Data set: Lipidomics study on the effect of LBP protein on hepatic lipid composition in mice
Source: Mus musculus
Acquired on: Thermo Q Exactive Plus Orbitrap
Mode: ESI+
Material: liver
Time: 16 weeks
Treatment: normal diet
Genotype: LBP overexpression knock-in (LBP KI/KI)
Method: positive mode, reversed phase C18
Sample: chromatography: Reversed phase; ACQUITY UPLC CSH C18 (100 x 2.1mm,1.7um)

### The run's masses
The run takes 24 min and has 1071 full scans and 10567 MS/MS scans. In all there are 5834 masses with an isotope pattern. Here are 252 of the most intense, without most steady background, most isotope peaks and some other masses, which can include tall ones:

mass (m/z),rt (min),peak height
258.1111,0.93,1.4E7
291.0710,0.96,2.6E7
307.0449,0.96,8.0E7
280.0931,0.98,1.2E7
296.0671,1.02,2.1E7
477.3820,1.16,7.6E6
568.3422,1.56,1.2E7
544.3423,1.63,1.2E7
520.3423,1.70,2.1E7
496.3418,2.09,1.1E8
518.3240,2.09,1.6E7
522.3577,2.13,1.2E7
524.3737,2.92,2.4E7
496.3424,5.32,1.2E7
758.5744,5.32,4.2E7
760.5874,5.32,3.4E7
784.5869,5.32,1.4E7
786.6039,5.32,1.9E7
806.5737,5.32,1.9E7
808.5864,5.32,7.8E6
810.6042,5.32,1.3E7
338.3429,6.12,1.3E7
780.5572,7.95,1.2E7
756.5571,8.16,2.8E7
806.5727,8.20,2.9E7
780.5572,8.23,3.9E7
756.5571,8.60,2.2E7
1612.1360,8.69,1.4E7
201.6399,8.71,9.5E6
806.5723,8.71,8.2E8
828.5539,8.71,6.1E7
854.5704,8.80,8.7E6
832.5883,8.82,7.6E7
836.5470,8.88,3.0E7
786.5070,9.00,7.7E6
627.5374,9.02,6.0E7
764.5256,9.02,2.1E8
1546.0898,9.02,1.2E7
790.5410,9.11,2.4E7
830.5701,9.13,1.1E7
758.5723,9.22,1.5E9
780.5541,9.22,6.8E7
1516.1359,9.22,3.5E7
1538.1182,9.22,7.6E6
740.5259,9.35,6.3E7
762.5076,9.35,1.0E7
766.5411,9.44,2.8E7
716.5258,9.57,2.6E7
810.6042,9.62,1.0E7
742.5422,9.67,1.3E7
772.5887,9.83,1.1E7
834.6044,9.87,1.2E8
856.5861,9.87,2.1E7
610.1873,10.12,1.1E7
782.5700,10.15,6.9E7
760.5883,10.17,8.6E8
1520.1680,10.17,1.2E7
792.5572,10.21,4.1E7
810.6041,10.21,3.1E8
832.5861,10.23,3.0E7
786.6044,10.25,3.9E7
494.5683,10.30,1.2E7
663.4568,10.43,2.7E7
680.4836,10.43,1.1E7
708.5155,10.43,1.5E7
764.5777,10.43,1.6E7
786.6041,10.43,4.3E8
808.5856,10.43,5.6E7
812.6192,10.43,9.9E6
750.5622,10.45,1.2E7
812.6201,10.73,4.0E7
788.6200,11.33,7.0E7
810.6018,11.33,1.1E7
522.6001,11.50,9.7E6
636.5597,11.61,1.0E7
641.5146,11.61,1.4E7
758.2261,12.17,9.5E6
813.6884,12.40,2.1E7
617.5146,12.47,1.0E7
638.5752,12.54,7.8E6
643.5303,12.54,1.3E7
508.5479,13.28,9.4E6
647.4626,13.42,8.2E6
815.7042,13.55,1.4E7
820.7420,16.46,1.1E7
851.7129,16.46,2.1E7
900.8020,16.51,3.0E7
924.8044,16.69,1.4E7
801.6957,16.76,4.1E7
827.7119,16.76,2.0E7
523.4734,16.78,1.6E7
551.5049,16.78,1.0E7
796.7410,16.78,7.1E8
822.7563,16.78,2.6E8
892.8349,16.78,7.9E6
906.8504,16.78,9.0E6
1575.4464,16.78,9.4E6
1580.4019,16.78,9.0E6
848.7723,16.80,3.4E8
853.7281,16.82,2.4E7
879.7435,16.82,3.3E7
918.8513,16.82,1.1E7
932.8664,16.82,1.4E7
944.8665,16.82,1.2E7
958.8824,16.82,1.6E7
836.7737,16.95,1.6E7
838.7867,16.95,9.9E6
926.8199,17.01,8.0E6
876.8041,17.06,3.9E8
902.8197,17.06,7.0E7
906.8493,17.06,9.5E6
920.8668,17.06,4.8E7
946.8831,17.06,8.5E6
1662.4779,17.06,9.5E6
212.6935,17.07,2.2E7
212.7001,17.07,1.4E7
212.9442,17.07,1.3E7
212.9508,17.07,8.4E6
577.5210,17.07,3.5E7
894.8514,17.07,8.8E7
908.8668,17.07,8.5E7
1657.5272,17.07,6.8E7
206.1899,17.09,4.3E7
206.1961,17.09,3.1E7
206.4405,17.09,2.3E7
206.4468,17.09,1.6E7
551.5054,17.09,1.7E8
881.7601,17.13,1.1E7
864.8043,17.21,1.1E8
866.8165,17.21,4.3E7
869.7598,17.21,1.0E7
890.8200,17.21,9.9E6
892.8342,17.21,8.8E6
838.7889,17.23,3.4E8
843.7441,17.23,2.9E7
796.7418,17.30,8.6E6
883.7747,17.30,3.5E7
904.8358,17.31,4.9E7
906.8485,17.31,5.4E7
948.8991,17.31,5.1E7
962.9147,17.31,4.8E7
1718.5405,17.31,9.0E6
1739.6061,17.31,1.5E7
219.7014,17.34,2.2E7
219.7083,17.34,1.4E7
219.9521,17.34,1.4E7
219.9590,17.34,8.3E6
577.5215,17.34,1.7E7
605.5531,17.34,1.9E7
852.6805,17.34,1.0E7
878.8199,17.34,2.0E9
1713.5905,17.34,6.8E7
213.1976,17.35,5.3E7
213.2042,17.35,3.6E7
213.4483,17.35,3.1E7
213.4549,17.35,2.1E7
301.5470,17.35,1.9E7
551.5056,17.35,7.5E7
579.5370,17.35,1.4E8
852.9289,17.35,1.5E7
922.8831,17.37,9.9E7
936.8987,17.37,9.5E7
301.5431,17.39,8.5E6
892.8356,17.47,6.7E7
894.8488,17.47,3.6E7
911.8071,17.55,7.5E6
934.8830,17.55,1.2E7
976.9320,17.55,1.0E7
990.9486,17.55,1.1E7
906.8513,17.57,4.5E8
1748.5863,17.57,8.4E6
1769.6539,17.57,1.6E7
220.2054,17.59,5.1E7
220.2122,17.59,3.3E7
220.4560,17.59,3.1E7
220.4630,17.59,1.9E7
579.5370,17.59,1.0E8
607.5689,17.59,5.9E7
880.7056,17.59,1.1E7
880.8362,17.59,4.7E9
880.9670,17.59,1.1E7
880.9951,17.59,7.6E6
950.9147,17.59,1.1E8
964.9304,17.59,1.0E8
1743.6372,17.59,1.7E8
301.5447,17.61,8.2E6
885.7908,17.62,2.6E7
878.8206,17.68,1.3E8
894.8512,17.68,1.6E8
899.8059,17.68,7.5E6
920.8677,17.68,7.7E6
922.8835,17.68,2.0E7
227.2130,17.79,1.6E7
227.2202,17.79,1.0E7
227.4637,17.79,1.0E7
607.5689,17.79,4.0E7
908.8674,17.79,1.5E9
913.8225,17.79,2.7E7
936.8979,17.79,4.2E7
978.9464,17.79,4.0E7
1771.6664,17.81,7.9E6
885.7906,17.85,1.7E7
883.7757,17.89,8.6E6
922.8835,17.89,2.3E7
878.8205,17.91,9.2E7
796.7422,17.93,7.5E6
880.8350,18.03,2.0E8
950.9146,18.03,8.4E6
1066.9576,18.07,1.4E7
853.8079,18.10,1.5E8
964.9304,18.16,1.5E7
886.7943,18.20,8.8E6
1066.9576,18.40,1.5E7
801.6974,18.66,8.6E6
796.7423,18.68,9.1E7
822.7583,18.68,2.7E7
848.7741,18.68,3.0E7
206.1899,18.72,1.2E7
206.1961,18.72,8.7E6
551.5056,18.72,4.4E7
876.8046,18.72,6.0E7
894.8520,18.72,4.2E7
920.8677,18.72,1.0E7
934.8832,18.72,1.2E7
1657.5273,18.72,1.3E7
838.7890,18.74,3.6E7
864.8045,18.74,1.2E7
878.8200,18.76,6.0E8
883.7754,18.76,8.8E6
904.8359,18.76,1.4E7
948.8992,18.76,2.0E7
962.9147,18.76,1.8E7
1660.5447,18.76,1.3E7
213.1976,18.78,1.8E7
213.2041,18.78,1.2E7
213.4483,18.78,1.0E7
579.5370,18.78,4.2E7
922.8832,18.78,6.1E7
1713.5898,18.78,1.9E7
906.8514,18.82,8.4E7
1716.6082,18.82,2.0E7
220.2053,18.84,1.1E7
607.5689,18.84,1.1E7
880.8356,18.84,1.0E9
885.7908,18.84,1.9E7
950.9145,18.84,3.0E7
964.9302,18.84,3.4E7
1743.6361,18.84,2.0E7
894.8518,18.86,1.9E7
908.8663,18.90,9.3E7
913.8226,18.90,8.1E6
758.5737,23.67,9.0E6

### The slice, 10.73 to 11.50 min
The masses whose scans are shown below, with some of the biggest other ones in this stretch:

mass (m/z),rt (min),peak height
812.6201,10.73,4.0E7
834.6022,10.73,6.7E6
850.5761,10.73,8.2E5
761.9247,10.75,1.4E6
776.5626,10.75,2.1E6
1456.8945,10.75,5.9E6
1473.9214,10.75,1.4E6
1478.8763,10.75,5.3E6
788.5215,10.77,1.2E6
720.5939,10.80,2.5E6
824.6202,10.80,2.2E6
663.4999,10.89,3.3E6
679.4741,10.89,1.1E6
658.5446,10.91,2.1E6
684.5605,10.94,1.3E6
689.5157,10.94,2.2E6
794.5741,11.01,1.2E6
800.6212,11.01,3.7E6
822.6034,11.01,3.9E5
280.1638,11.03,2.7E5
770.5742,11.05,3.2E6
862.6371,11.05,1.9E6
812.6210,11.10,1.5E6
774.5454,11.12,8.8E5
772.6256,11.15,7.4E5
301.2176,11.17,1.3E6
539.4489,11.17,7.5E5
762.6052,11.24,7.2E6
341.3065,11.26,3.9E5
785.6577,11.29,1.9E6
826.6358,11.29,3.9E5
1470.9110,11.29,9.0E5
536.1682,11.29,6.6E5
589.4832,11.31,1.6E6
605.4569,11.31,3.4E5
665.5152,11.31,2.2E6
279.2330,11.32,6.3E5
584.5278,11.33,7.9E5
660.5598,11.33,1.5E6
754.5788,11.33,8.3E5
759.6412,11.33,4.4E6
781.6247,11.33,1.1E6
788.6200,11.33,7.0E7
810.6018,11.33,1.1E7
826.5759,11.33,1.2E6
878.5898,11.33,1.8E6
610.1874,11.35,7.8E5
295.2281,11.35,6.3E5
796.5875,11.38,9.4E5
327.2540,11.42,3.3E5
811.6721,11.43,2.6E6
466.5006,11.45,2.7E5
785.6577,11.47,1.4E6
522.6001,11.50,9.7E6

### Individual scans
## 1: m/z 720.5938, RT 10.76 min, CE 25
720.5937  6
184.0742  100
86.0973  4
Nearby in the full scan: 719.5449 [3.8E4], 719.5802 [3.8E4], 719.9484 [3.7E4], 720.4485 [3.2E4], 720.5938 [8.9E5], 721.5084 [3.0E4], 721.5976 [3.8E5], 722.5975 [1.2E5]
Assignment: [M+H]+ of PC O-32:0, C40H82NO7P. Confidence 0.92.
Peak formulas, by exact mass:
- 720.5937 C40H83NO7P+ precursor
- 184.0742 C5H15NO4P+

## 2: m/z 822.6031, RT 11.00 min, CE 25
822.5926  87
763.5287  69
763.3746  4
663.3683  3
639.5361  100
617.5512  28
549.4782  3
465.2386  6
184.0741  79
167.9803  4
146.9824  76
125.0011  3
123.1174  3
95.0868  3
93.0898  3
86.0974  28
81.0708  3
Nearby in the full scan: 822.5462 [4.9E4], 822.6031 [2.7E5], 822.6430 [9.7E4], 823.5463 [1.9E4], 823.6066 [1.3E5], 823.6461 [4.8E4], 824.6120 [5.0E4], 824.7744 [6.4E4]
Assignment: Best ion formula, uncertain: C45H86NNaO8P+.
Peak formulas, by exact mass:
- 763.5287 C42H77NaO8P+ (C3H9N lost)
- 617.5512 C38H74NaO4+
- 146.9824 C2H5NaO4P+
- 86.0974 C5H12N+

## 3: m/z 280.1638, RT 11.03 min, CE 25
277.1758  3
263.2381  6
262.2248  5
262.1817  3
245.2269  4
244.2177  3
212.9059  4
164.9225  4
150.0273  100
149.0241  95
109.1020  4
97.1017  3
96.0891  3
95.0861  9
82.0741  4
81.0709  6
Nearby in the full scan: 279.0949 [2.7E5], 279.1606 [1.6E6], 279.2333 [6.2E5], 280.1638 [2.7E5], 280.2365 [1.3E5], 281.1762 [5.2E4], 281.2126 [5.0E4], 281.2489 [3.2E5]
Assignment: The ion is C16H23O4+. The selected precursor is its M+1 isotope peak.

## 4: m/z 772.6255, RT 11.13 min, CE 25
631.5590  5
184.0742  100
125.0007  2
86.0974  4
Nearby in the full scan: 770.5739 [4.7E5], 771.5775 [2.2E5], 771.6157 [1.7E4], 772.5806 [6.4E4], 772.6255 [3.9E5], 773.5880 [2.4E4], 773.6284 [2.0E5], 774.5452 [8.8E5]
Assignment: [M+H]+ of PC O-36:2, C44H86NO7P. Confidence 0.96.
Peak formulas, by exact mass:
- 184.0742 C5H15NO4P+
- 86.0974 C5H12N+

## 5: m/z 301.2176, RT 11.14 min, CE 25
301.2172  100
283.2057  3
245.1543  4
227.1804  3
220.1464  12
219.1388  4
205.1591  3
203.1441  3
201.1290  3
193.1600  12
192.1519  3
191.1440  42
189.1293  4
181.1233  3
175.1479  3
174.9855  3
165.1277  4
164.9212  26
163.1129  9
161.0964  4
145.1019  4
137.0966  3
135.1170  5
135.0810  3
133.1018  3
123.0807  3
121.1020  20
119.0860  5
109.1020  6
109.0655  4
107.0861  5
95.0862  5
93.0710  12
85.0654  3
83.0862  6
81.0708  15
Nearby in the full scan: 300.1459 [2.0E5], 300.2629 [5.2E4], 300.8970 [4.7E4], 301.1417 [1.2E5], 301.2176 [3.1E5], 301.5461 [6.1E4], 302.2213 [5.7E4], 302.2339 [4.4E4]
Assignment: The ion is C20H29O2+. Confidence 0.99.
Peak formulas, by exact mass:
- 301.2172 C20H29O2+ precursor
- 227.1804 C17H23+ (C3H6O2 lost)
- 203.1441 C14H19O+ (C6H10O lost)
- 201.1290 C14H17O+
- 193.1600 C13H21O+
- 191.1440 C13H19O+
- 189.1293 C13H17O+
- 181.1233 C11H17O2+
- 163.1129 C11H15O+
- 145.1019 C11H13+
- 137.0966 C9H13O+
- 135.1170 C10H15+
- 135.0810 C9H11O+
- 133.1018 C10H13+
- 123.0807 C8H11O+
- 121.1020 C9H13+
- 119.0860 C9H11+
- 109.1020 C8H13+
- 109.0655 C7H9O+
- 107.0861 C8H11+
- 95.0862 C7H11+
- 93.0710 C7H9+
- 85.0654 C5H9O+
- 83.0862 C6H11+
- 81.0708 C6H9+

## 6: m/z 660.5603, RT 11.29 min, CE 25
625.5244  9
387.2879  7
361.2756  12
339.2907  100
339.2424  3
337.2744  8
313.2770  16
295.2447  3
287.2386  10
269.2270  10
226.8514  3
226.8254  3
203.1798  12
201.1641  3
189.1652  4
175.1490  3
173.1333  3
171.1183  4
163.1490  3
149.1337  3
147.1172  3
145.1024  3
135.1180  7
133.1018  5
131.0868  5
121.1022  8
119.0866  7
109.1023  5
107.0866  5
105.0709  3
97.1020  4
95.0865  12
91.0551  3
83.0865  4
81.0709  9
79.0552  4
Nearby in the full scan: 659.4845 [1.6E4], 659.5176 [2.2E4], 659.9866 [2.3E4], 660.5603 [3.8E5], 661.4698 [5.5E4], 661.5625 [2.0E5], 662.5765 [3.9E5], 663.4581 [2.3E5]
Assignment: Fragments are those of a diacylglycerol. Mass fits DG 18:1_20:4, C41H70O5, as [M+NH4]+. Double-bond positions are not determined.
Peak formulas, by exact mass:
- 625.5244 C41H69O4+ (H2O + NH3 lost)
- 361.2756 C23H37O3+
- 313.2770 C19H37O3+
- 287.2386 C20H31O+
- 171.1183 C13H15+
- 135.1180 C10H15+
- 133.1018 C10H13+
- 131.0868 C10H11+
- 121.1022 C9H13+
- 119.0866 C9H11+
- 109.1023 C8H13+
- 107.0866 C8H11+
- 97.1020 C7H13+
- 95.0865 C7H11+
- 81.0709 C6H9+
- 79.0552 C6H7+

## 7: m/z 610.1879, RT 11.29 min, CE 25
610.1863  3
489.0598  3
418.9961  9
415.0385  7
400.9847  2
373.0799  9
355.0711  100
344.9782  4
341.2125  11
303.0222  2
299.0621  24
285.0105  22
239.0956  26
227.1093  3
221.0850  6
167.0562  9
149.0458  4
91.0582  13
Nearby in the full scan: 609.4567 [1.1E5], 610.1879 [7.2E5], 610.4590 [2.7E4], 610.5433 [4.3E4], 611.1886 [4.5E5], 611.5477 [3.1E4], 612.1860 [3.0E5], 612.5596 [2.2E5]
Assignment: Reads as siloxane background ion. Confidence 0.95.

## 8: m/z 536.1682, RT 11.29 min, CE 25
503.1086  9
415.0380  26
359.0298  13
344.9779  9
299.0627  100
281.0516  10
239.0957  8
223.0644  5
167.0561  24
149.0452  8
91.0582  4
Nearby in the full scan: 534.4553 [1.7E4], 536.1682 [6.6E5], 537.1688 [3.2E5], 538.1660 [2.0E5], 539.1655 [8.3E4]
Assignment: Reads as siloxane background ion. Confidence 0.95.

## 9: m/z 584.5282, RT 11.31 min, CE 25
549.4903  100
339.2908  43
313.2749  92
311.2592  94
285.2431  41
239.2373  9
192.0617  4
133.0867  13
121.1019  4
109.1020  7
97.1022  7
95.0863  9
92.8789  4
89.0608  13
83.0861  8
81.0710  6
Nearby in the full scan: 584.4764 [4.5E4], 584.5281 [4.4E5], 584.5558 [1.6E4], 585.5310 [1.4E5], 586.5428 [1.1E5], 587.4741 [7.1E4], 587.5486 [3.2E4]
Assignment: diacylglycerol; DG 32:1; C35H66O5; [M+NH4]+.
Peak formulas, by exact mass:
- 121.1019 C9H13+
- 109.1020 C8H13+
- 97.1022 C7H13+
- 95.0863 C7H11+
- 83.0861 C6H11+
- 81.0710 C6H9+

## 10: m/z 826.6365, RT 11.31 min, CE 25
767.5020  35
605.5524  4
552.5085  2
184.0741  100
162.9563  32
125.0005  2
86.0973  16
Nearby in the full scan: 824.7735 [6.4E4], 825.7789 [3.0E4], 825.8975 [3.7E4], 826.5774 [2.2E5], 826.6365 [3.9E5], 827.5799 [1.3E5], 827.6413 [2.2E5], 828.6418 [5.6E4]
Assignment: The ion is C47H89NO8P+. Confidence 0.91.
Peak formulas, by exact mass:
- 184.0741 C5H15NO4P+
- 86.0973 C5H12N+

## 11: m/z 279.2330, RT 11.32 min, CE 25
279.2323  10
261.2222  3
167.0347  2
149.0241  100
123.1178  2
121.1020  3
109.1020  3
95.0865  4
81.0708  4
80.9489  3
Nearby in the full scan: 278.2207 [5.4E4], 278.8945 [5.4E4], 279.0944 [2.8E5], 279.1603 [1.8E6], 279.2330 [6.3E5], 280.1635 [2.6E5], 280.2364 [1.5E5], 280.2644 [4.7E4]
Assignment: The ion is C18H31O2+. This scan alone may not settle the call. Much of the strong signal is not assigned to this ion. The spectrum may be mixed.

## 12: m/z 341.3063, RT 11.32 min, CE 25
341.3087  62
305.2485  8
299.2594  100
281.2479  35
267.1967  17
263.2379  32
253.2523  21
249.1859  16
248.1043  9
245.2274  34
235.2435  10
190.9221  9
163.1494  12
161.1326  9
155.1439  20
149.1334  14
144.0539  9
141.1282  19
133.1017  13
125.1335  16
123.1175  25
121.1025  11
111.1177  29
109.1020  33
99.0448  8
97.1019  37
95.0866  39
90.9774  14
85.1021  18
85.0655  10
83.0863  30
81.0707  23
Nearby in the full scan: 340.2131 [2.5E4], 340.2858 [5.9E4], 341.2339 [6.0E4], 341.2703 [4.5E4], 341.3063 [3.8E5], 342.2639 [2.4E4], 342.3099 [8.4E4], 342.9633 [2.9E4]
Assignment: Likely formula C21H40O3 ([M+H]+, ion C21H41O3+). Confidence 0.83.
Peak formulas, by exact mass:
- 341.3087 C21H41O3+ precursor
- 235.2435 C17H31+
- 163.1494 C12H19+
- 155.1439 C10H19O+
- 149.1334 C11H17+
- 141.1282 C9H17O+
- 133.1017 C10H13+
- 125.1335 C9H17+
- 123.1175 C9H15+
- 121.1025 C9H13+
- 111.1177 C8H15+
- 109.1020 C8H13+
- 99.0448 C5H7O2+
- 97.1019 C7H13+
- 95.0866 C7H11+
- 85.1021 C6H13+
- 85.0655 C5H9O+
- 83.0863 C6H11+
- 81.0707 C6H9+

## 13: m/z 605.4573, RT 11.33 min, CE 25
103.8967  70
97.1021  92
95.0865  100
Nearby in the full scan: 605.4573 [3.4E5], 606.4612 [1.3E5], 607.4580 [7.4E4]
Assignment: Comes out with scan 9, and the two masses fit one molecule, C35H66O5, as [M+NH4]+ there and [M+K]+ here. That would make the ion C35H66KO5+.
Peak formulas, by exact mass:
- 97.1021 C7H13+
- 95.0865 C7H11+

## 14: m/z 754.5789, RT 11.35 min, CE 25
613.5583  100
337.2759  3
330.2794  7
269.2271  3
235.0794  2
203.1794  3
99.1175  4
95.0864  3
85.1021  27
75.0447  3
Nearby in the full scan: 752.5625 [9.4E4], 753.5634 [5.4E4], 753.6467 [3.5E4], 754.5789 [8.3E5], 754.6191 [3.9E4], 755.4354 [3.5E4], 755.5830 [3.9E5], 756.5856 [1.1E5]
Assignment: The ion is C43H81NO7P+. Confidence 0.99.
Peak formulas, by exact mass:
- 613.5583 C41H73O3+
- 85.1021 C6H13+

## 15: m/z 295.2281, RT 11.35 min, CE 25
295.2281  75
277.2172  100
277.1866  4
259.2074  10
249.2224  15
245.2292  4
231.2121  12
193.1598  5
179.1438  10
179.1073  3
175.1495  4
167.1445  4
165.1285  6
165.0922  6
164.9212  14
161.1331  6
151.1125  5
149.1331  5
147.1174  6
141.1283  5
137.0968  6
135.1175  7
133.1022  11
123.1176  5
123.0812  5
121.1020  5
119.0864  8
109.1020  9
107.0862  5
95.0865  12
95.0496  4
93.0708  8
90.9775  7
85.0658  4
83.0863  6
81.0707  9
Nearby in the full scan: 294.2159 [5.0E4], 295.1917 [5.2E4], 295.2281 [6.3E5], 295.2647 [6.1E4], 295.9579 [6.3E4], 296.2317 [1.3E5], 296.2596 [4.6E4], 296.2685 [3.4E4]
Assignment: Likely formula C18H30O3 ([M+H]+, ion C18H31O3+).

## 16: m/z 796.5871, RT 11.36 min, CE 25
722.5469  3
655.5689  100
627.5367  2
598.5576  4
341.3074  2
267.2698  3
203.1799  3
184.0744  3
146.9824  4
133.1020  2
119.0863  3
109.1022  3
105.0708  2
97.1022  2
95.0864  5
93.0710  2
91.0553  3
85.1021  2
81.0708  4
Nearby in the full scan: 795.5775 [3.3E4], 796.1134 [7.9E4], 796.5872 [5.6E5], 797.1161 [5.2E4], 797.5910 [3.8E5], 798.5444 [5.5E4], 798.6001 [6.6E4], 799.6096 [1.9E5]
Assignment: The ion is C45H83NO8P+.

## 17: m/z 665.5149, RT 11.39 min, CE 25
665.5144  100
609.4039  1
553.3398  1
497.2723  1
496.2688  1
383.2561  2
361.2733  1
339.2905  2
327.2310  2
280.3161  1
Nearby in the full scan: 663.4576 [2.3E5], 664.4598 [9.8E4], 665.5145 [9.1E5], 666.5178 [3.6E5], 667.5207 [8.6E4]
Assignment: Elutes with scan 6, and together they fit one molecule, C41H70O5, as [M+NH4]+ there and [M+Na]+ here. That would make the ion C41H70NaO5+.

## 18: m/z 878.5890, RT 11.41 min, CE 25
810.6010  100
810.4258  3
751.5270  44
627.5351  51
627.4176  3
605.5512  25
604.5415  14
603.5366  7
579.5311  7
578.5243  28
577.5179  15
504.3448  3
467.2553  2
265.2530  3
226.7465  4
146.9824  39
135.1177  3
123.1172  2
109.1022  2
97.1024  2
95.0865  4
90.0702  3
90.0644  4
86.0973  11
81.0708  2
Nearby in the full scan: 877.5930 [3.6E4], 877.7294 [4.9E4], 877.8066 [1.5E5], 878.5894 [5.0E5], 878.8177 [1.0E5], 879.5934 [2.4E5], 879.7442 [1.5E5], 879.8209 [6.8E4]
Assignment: Best ion formula, uncertain: C47H86NNaO10P+. Another ion of the same compound would help confirm this.

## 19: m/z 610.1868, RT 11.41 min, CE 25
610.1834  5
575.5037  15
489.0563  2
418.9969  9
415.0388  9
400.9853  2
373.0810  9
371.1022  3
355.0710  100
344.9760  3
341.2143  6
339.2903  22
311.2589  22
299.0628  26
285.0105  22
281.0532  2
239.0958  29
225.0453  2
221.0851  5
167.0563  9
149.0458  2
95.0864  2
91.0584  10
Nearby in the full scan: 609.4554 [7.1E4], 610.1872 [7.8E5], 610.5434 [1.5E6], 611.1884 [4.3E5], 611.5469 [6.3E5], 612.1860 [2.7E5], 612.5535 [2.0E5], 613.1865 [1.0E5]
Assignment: Reads as siloxane background ion. Confidence 0.95. The spectrum may be mixed.

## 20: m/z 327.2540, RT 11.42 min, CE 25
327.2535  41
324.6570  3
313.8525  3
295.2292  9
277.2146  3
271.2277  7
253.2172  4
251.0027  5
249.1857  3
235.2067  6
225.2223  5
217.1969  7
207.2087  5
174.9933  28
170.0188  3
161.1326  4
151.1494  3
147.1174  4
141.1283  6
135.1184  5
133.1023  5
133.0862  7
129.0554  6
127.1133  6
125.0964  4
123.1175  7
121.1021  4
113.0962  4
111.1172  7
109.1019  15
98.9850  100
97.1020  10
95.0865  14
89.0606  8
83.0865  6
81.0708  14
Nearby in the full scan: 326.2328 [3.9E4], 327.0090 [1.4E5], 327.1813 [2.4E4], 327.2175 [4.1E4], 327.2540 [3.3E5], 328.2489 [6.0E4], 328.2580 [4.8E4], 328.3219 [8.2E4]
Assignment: The ion is C19H35O4+. This scan alone may not settle the call.

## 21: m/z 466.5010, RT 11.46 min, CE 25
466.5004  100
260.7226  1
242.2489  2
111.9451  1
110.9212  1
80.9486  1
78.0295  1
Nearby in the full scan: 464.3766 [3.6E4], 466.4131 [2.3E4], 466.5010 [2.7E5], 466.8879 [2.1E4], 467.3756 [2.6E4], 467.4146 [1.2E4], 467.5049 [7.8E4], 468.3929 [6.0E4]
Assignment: Best ion formula, uncertain: C31H64NO+.

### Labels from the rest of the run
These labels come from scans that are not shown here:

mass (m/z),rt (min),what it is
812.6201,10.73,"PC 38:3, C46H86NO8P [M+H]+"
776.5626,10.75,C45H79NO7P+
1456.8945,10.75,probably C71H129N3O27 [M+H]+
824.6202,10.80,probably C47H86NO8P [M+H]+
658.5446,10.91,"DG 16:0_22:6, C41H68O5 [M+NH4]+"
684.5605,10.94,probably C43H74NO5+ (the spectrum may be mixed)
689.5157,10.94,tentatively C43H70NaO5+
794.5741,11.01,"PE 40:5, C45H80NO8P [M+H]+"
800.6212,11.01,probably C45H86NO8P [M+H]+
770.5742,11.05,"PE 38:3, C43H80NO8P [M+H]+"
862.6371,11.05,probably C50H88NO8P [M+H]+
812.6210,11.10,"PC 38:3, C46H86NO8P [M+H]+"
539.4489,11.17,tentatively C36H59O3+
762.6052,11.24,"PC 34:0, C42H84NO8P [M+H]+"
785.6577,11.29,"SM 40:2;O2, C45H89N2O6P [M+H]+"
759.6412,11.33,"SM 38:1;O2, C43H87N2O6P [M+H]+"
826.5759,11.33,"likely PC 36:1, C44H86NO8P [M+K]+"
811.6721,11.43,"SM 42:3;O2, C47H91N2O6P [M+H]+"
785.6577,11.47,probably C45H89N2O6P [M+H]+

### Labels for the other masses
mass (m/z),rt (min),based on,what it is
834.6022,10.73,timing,probably [M+Na]+ of the molecule that gives 812.6201 (PC 38:3)
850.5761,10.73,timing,probably [M+K]+ of the molecule that gives 812.6201 (PC 38:3)
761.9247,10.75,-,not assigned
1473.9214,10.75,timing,probably [M+NH4]+ of the molecule that gives 1456.8945 (C71H129N3O27)
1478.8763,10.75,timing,probably [M+Na]+ of the molecule that gives 1456.8945 (C71H129N3O27)
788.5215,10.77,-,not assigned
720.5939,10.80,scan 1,"PC O-32:0, C40H82NO7P [M+H]+"
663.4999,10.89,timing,probably [M+Na]+ of the molecule that gives 658.5446 (DG 16:0_22:6)
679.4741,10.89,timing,probably [M+K]+ of the molecule that gives 658.5446 (DG 16:0_22:6)
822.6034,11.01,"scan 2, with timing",probably [M+Na]+ of the molecule that gives 800.6212 (C45H86NO8P)
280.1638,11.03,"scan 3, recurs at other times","perhaps an isotope peak of C16H23O4+ (perhaps background, or a peak's tail)"
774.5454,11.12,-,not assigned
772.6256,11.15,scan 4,"PC O-36:2, C44H86NO7P [M+H]+"
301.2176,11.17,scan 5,C20H29O2+
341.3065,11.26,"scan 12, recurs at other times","probably C21H40O3 [M+H]+ (perhaps background, or a peak's tail)"
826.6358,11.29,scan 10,C47H89NO8P+
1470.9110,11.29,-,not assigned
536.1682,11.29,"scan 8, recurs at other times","probably a siloxane background ion (perhaps background, or a peak's tail)"
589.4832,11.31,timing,probably [M+Na]+ of the molecule that gives 584.5278 (DG 32:1)
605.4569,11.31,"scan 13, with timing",probably [M+K]+ of the molecule that gives 584.5278 (DG 32:1)
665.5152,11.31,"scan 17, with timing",probably [M+Na]+ of the molecule that gives 660.5598 (DG 18:1_20:4)
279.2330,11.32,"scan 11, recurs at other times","probably C18H31O2+ (the spectrum may be mixed) (perhaps background, or a peak's tail)"
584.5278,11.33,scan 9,"DG 32:1, C35H66O5 [M+NH4]+"
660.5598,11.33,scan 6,"DG 18:1_20:4, C41H70O5 [M+NH4]+"
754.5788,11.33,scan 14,C43H81NO7P+
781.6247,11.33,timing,probably [M+Na]+ of the molecule that gives 759.6412 (SM 38:1;O2)
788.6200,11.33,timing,probably [M+H]+ of the molecule that gives 826.5759 (likely PC 36:1)
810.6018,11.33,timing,probably [M+Na]+ of the molecule that gives 826.5759 (likely PC 36:1)
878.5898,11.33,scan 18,tentatively C47H86NNaO10P+
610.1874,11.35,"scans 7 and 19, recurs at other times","probably a siloxane background ion (perhaps background, or a peak's tail)"
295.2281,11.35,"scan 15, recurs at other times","probably C18H30O3 [M+H]+ (perhaps background, or a peak's tail)"
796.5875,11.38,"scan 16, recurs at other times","probably C45H83NO8P+ (perhaps background, or a peak's tail)"
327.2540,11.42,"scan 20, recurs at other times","probably C19H35O4+ (perhaps background, or a peak's tail)"
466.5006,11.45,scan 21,tentatively C31H64NO+
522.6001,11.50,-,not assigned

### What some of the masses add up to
- At 10.73 min, 3 masses probably come from one molecule, PC 38:3 (C46H86NO8P): 812.6201 [M+H]+, 834.6022 [M+Na]+ and 850.5761 [M+K]+.
- At 10.75 min, 3 masses probably come from one molecule, C71H129N3O27: 1456.8945 [M+H]+, 1478.8763 [M+Na]+ and 1473.9214 [M+NH4]+.
- At 10.91 min, 3 masses probably come from one molecule, DG 16:0_22:6 (C41H68O5): 658.5446 [M+NH4]+, 663.4999 [M+Na]+ and 679.4741 [M+K]+.
- At 11.01 min, 2 masses probably come from one molecule, C45H86NO8P: 800.6212 [M+H]+ and 822.6034 [M+Na]+.
- At 11.33 min, 2 masses probably come from one molecule, DG 18:1_20:4 (C41H70O5): 660.5598 [M+NH4]+ and 665.5152 [M+Na]+.
- At 11.33 min, 3 masses probably come from one molecule, DG 32:1 (C35H66O5): 584.5278 [M+NH4]+, 589.4832 [M+Na]+ and 605.4569 [M+K]+.
- At 11.33 min, 2 masses probably come from one molecule, SM 38:1;O2 (C43H87N2O6P): 759.6412 [M+H]+ and 781.6247 [M+Na]+.
- At 11.33 min, 3 masses probably come from one molecule, likely PC 36:1 (C44H86NO8P): 826.5759 [M+K]+, 788.6200 [M+H]+ and 810.6018 [M+Na]+.